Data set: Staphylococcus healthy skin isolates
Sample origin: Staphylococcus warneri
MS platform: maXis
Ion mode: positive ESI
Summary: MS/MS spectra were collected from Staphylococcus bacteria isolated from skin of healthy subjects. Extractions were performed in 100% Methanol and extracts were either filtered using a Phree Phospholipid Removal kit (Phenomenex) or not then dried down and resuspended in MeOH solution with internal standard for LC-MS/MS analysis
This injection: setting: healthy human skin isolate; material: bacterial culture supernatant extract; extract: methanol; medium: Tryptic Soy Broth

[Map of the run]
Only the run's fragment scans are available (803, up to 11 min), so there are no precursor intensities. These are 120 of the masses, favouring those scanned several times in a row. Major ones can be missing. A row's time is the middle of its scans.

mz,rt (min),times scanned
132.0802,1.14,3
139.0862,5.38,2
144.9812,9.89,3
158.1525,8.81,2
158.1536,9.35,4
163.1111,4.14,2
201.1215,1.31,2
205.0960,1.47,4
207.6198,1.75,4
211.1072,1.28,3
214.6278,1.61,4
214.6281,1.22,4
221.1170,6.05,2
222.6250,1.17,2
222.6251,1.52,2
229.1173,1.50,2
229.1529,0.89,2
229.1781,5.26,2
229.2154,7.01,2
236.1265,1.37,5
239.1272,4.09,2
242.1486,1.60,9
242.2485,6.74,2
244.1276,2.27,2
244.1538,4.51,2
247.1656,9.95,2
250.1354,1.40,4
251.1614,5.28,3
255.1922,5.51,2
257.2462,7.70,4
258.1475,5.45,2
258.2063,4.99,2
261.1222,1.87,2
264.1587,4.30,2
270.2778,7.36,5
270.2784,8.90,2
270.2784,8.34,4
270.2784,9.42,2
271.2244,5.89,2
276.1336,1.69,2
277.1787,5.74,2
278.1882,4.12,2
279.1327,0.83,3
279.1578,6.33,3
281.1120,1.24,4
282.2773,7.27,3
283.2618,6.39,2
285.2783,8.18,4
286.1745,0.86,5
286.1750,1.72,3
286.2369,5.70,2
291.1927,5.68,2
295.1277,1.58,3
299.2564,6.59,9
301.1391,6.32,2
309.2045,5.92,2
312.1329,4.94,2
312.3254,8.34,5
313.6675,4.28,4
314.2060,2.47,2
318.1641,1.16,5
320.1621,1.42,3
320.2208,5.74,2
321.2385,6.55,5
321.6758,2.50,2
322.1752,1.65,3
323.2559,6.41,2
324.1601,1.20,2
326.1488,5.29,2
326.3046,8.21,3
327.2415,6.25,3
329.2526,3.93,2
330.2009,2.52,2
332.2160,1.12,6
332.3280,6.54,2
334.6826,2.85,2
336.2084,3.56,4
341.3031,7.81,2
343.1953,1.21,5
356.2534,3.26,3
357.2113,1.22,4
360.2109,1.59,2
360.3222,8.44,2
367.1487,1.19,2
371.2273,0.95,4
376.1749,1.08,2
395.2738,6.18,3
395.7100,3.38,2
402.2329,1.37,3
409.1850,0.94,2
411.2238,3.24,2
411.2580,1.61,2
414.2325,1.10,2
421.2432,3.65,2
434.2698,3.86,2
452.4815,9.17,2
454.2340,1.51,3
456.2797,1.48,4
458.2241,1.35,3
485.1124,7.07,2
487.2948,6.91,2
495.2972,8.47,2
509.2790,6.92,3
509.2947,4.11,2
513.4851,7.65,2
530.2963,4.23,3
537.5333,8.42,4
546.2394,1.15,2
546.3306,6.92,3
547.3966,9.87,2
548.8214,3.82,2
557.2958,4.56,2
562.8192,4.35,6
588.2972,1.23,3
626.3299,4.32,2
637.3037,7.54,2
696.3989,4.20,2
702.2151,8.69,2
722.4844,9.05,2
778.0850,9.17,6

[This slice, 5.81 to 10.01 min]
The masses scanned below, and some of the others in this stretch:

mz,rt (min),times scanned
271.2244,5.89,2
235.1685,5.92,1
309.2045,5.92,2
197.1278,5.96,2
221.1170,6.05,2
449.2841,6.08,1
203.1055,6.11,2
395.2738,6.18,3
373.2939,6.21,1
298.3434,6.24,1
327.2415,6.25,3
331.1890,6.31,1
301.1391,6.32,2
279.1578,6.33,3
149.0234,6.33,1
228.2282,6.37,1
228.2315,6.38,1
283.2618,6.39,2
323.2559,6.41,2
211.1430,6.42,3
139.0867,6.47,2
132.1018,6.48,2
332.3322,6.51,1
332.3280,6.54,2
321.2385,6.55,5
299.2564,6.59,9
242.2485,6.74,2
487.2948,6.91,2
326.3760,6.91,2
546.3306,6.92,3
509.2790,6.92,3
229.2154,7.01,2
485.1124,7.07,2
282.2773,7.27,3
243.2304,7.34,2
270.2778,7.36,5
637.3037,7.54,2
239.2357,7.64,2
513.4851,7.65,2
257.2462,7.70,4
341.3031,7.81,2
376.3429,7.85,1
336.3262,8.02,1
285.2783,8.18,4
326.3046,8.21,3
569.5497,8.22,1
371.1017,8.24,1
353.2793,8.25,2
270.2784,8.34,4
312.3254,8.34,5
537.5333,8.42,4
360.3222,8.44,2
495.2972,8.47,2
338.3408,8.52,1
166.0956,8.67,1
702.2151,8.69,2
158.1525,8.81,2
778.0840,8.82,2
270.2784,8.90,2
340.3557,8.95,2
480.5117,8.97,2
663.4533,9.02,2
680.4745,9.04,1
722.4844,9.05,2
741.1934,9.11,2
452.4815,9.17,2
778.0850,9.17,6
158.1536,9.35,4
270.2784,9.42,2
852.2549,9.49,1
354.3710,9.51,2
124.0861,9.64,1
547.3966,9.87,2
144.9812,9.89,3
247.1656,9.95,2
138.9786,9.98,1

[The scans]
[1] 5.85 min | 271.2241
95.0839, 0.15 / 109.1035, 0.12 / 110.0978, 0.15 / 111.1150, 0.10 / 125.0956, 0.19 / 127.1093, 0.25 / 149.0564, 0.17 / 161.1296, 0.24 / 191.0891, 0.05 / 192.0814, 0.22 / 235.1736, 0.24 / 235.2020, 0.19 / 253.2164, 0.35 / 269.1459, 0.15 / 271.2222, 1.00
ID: Precursor loses 2 H2O to 235.2020. Low-mass fragments fit 111.1150 C8H15+, 110.0978 C7H12N+. No formula scored well. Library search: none.

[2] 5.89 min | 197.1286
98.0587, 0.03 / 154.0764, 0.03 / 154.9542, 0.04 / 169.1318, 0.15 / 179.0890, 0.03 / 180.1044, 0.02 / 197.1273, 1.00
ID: Ion formula probably C10H17N2O2+.

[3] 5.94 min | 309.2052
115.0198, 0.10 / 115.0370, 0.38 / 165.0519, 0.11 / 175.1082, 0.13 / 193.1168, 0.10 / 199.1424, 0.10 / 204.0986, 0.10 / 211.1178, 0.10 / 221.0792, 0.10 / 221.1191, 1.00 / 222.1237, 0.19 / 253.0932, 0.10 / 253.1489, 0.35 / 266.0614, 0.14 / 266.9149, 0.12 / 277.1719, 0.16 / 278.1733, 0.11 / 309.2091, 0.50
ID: Ion formula probably C18H29O4+. A better scan would help confirm this.

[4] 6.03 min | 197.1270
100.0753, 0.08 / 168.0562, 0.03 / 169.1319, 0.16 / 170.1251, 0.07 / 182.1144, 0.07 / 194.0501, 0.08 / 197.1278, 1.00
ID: Precursor loses CO to 169.1319. Ion formula probably C10H17N2O2+. A better scan would help confirm this.

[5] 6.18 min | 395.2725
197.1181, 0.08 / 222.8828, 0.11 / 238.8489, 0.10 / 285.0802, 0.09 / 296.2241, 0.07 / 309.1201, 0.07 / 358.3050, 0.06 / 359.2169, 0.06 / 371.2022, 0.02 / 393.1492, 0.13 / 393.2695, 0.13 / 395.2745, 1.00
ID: Ion formula probably C21H40NaO5+. Another ion of the same compound would help confirm this.

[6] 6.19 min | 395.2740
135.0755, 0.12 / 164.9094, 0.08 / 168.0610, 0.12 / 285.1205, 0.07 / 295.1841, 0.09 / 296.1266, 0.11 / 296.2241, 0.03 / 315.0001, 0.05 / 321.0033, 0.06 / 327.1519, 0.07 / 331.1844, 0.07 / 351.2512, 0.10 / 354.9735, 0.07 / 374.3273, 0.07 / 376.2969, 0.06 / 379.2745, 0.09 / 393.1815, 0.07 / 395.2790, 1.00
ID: Ion formula probably C21H40NaO5+. Another ion of the same compound would help confirm this.

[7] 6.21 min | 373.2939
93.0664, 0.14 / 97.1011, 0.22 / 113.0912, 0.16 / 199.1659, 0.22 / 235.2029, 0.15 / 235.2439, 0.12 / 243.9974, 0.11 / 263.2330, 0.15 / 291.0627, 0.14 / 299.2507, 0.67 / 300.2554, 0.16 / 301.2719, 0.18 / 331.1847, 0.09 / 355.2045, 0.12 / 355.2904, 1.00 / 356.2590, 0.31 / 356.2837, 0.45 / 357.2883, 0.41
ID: Ion formula probably C21H41O5+. A better scan would help confirm this. Much of the strong signal is not assigned to this ion.

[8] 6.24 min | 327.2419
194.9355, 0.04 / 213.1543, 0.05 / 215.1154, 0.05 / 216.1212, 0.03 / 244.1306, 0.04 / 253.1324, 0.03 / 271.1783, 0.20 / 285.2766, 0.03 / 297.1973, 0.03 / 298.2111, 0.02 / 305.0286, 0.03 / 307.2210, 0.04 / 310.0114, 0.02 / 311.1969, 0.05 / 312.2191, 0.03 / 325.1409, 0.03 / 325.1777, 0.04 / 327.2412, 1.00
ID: Precursor loses C4H8 to 271.1783. Ion formula probably C21H31N2O+. A better scan would help confirm this.

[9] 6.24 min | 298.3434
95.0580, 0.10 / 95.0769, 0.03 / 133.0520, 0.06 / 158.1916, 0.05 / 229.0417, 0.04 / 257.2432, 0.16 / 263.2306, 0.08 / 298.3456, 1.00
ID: Ion formula probably C20H44N+. A better scan would help confirm this.

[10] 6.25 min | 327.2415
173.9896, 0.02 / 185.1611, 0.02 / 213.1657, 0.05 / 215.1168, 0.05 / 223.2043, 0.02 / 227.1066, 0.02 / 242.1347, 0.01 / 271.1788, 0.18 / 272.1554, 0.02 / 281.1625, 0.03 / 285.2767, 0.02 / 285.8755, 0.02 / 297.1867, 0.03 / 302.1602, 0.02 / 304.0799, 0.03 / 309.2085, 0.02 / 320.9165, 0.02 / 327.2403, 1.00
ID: Precursor loses C4H8 to 271.1788. C21H31N2O+; most likely C21H30N2O as [M+H]+. No structure assigned. A better scan would help confirm this.

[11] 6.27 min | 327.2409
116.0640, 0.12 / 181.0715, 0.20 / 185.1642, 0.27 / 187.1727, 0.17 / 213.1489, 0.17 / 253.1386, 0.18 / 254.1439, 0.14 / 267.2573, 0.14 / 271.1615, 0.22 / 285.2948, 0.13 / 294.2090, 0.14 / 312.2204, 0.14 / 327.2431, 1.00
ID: Composition C21H31N2O+; not identified further. A better scan would help confirm this.

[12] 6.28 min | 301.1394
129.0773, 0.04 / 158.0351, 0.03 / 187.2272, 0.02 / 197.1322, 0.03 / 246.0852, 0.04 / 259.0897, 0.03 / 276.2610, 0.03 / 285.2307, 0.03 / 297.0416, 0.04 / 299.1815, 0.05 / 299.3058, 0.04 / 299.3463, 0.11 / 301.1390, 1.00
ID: Ion formula probably C16H22NaO4+. A better scan would help confirm this.

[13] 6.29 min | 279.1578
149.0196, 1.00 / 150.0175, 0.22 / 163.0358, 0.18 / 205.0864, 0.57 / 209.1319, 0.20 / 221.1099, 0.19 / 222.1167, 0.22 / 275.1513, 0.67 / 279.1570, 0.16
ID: Composition C16H23O4+; not identified further. Much of the strong signal is not assigned to this ion.

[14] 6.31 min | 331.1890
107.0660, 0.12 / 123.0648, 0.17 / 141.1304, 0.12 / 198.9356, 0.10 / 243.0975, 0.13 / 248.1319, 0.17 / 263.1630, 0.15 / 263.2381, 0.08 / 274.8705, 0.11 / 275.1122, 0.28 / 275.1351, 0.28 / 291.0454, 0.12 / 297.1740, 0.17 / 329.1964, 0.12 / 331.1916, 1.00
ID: Ion formula probably C20H27O4+. A better scan would help confirm this.

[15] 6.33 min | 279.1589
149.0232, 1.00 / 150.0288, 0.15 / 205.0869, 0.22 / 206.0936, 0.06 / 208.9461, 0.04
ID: C16H23O4+; most likely C16H22O4 as [M+H]+. No structure assigned. Class: Benzene and substituted derivatives.
Possible structures for C16H22O4 [M+H]+ (probability):
Dibutyl phthalate, CCCCOC(=O)c1ccccc1C(=O)OCCCC (12%)
other (88%)

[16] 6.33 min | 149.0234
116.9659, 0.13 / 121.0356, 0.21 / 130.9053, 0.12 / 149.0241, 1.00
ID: Ion formula probably C8H5O3+. Possibly formed in the source.

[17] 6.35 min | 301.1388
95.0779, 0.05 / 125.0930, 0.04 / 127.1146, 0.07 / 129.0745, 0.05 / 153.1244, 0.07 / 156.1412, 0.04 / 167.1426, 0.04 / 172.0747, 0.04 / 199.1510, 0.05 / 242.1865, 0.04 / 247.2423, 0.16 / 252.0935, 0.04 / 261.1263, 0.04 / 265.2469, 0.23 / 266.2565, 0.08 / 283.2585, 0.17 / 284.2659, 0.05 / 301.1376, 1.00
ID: Comes out with scan 15, and the two masses fit one molecule, C16H22O4, as [M+H]+ there and [M+Na]+ here. The ion is then C16H22NaO4+.

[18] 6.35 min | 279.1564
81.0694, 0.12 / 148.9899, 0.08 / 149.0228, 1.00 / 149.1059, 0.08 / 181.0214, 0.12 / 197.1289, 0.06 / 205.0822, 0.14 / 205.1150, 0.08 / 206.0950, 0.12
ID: [M+H]+ of C16H22O4; a weak lead is Dibutyl phthalate, CCCCOC(=O)c1ccccc1C(=O)OCCCC or something close to it. Class: Benzene and substituted derivatives.

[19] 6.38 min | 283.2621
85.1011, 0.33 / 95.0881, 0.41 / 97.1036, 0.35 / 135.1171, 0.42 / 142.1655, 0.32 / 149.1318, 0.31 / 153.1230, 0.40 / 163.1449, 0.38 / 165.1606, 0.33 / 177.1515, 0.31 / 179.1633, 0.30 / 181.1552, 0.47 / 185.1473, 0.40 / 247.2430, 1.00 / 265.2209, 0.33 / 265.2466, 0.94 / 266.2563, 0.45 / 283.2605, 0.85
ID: Precursor loses 2 H2O to 247.2430. A weak lead: FA 18:1, C18H34O2, [M+H]+. Much of the strong signal is not assigned to this ion.

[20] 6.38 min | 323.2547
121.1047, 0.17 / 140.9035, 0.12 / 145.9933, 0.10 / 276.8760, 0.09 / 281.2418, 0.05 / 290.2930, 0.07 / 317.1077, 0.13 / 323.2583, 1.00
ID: Ion formula probably C20H35O3+. A better scan would help confirm this.

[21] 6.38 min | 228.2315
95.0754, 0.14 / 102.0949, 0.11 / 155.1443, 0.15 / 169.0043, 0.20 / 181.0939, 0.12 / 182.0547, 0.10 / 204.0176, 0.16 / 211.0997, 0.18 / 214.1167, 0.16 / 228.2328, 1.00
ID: Ion formula probably C14H30NO+. A better scan would help confirm this.

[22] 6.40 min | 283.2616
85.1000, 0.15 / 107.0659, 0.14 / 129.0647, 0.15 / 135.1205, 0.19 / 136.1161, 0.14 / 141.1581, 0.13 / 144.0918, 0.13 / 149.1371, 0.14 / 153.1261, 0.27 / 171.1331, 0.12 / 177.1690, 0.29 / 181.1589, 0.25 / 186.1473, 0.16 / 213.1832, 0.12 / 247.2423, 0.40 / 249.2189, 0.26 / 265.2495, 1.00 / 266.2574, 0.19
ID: Precursor loses H2O to 265.2495, 2 H2O to 247.2423. Low-mass fragments fit 85.1000 C6H13+. Candidate ion formulas, none certain: C18H35O2+, score 0.92. The first would be C18H34O2 as [M+H]+. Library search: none.

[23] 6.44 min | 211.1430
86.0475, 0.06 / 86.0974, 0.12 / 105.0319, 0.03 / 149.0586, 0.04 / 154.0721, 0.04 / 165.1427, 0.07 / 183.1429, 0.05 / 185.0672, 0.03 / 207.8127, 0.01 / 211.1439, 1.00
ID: C11H19N2O2+; most likely C11H18N2O2 as [M+H]+. No structure assigned. A better scan would help confirm this.
Possible structures for C11H18N2O2 [M+H]+ (probability):
Cyclo(proline-leucine), CC(C)CC1NC(=O)C2CCCN2C1=O (29%)
other (71%)

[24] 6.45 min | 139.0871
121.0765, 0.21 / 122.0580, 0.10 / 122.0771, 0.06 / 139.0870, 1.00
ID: Precursor loses H2O to 121.0765. C7H11N2O+; most likely C7H10N2O as [M+H]+. No structure assigned.
Possible structures for C7H10N2O [M+H]+ (probability):
3-(2-methylimidazol-2-yl)propanal, CC1(CCC=O)N=CC=N1 (7%)
2,4-diamino-6-methylphenol, Cc1cc(N)cc(N)c1O (5%)
1-(4-amino-3-pyridinyl)ethanol, CC(O)c1cnccc1N (4%)
NC1=CC(O)C2CC=CN12 (in silico) (3%)
other (81%)

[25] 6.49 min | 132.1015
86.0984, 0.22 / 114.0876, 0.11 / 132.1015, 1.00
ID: Composition C6H14NO2+; not identified further. A better scan would help confirm this.

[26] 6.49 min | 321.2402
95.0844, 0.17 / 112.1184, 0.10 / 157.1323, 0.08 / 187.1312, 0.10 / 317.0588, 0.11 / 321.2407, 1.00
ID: Composition C18H34NaO3+; not identified further. Another ion of the same compound would help confirm this.

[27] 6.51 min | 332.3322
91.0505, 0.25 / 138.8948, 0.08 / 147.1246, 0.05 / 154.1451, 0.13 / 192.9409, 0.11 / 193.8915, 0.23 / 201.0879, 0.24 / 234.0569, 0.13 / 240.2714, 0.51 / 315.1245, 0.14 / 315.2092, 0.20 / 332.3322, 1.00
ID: Ion formula probably C23H42N+. Much of the strong signal is not assigned to this ion.

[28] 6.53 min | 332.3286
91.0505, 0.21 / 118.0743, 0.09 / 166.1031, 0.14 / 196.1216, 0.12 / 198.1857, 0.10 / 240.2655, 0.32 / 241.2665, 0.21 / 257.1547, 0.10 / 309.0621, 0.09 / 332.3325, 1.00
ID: [M]+ of C23H42N; a weak lead is Benzyl-dimethyl-tetradecylammonium, CCCCCCCCCCCCCC[N+](C)(C)Cc1ccccc1 or something close to it.

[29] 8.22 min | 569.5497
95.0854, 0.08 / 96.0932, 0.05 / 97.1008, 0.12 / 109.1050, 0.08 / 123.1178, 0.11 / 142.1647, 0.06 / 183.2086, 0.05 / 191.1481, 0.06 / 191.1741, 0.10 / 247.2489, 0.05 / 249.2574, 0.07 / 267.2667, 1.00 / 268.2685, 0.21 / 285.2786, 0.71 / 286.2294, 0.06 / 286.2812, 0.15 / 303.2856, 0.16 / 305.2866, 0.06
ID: Composition C36H73O4+; not identified further.

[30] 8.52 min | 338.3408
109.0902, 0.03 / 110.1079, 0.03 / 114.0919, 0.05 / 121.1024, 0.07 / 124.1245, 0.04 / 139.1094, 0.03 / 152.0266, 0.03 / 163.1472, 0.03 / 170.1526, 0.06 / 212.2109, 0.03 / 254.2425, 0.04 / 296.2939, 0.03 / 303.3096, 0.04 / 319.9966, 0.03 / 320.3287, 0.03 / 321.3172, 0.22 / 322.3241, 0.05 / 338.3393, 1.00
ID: Composition C22H44NO+; not identified further.

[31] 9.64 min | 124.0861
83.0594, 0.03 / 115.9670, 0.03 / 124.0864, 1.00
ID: Composition C6H10N3+; not identified further. Possibly formed in the source.

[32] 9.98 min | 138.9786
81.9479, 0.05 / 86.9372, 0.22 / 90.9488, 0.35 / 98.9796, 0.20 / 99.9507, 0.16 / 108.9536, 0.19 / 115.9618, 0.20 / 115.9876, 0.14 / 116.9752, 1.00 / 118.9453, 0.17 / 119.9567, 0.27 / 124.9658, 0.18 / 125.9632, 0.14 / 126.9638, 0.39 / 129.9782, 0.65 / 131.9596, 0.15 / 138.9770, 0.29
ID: Reads as inorganic or metal-containing ion. A better scan would help confirm this.

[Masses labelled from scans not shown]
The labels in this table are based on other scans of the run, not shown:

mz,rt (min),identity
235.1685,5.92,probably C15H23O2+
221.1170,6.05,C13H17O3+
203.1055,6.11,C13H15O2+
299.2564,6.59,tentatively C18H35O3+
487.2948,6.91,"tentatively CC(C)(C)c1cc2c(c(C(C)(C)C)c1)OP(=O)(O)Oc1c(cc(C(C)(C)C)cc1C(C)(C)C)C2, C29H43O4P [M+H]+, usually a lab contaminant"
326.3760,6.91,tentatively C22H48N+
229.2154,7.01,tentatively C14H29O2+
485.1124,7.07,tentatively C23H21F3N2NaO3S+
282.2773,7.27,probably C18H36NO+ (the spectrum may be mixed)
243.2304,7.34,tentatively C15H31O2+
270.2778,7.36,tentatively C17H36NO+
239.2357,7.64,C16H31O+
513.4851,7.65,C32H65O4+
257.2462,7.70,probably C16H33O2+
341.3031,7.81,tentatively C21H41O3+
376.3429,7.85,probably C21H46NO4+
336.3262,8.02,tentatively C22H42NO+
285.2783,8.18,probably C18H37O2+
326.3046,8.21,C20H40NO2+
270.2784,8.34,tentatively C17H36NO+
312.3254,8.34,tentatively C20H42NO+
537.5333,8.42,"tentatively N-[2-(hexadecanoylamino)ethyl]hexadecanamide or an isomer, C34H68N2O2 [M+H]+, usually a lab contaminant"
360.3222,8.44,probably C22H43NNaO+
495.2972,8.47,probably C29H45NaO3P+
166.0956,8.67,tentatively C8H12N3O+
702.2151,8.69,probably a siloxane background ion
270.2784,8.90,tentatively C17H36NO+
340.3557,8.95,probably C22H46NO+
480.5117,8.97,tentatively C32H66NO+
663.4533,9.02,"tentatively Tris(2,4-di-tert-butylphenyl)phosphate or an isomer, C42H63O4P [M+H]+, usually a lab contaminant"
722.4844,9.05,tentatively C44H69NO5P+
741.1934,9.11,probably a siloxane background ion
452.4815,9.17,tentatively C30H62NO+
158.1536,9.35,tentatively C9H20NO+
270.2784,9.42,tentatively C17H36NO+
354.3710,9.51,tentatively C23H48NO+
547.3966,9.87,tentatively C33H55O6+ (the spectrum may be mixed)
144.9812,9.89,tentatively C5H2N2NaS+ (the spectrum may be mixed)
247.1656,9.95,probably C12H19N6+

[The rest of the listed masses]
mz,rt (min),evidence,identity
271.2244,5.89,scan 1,unknown
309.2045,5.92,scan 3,tentatively C18H29O4+
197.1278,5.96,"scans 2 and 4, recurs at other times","tentatively C10H17N2O2+ (perhaps background, or a peak's tail)"
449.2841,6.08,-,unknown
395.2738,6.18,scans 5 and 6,tentatively C21H40NaO5+
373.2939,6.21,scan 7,tentatively C21H41O5+ (the spectrum may be mixed)
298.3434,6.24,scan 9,tentatively C20H44N+
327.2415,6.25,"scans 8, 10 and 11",probably C21H30N2O [M+H]+
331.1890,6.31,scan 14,tentatively C20H27O4+
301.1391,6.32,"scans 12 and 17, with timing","probably [M+Na]+ of the molecule that gives 279.1578 (tentatively Dibutyl phthalate or an isomer), usually a lab contaminant"
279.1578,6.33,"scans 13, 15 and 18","tentatively Dibutyl phthalate or an isomer, C16H22O4 [M+H]+, usually a lab contaminant"
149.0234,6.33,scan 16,tentatively C8H5O3+
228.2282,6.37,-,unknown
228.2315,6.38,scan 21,tentatively C14H30NO+
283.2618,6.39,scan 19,"tentatively FA 18:1, C18H34O2 [M+H]+ (the spectrum may be mixed)"
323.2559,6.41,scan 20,tentatively C20H35O3+
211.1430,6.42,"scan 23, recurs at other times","probably C11H18N2O2 [M+H]+ (perhaps background, or a peak's tail)"
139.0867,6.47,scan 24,probably C7H10N2O [M+H]+
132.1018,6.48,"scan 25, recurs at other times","probably C6H14NO2+ (perhaps background, or a peak's tail)"
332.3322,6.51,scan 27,tentatively C23H42N+ (the spectrum may be mixed)
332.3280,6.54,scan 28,"tentatively Benzyl-dimethyl-tetradecylammonium or an isomer, C23H42N [M]+, usually a lab contaminant"
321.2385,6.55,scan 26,probably C18H34NaO3+
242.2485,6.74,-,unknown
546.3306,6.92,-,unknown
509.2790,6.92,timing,"probably [M+Na]+ of the molecule that gives 487.2948 (C29H43O4P), usually a lab contaminant"
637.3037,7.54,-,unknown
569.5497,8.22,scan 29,C36H73O4+
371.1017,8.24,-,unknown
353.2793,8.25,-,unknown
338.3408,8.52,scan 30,C22H44NO+
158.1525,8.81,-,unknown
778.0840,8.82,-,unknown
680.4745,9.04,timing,"probably [M+NH4]+ of the molecule that gives 663.4533 (tentatively Tris(2,4-di-tert-butylphenyl)phosphate or an isomer), usually a lab contaminant"
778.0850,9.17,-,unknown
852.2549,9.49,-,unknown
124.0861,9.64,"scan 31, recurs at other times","probably C6H10N3+ (perhaps background, or a peak's tail)"
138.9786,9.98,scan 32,probably an inorganic or metal-containing ion

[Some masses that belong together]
- At 6.33 min, 2 masses probably come from one molecule, tentatively Dibutyl phthalate or an isomer (C16H22O4), usually a lab contaminant: 279.1578 [M+H]+ and 301.1391 [M+Na]+.
- At 6.91 min, 2 masses probably come from one molecule, tentatively CC(C)(C)c1cc2c(c(C(C)(C)C)c1)OP(=O)(O)Oc1c(cc(C(C)(C)C)cc1C(C)(C)C)C2 (C29H43O4P), usually a lab contaminant: 487.2948 [M+H]+ and 509.2790 [M+Na]+.
- At 9.02 min, 2 masses probably come from one molecule, tentatively Tris(2,4-di-tert-butylphenyl)phosphate or an isomer (C42H63O4P), usually a lab contaminant: 663.4533 [M+H]+ and 680.4745 [M+NH4]+.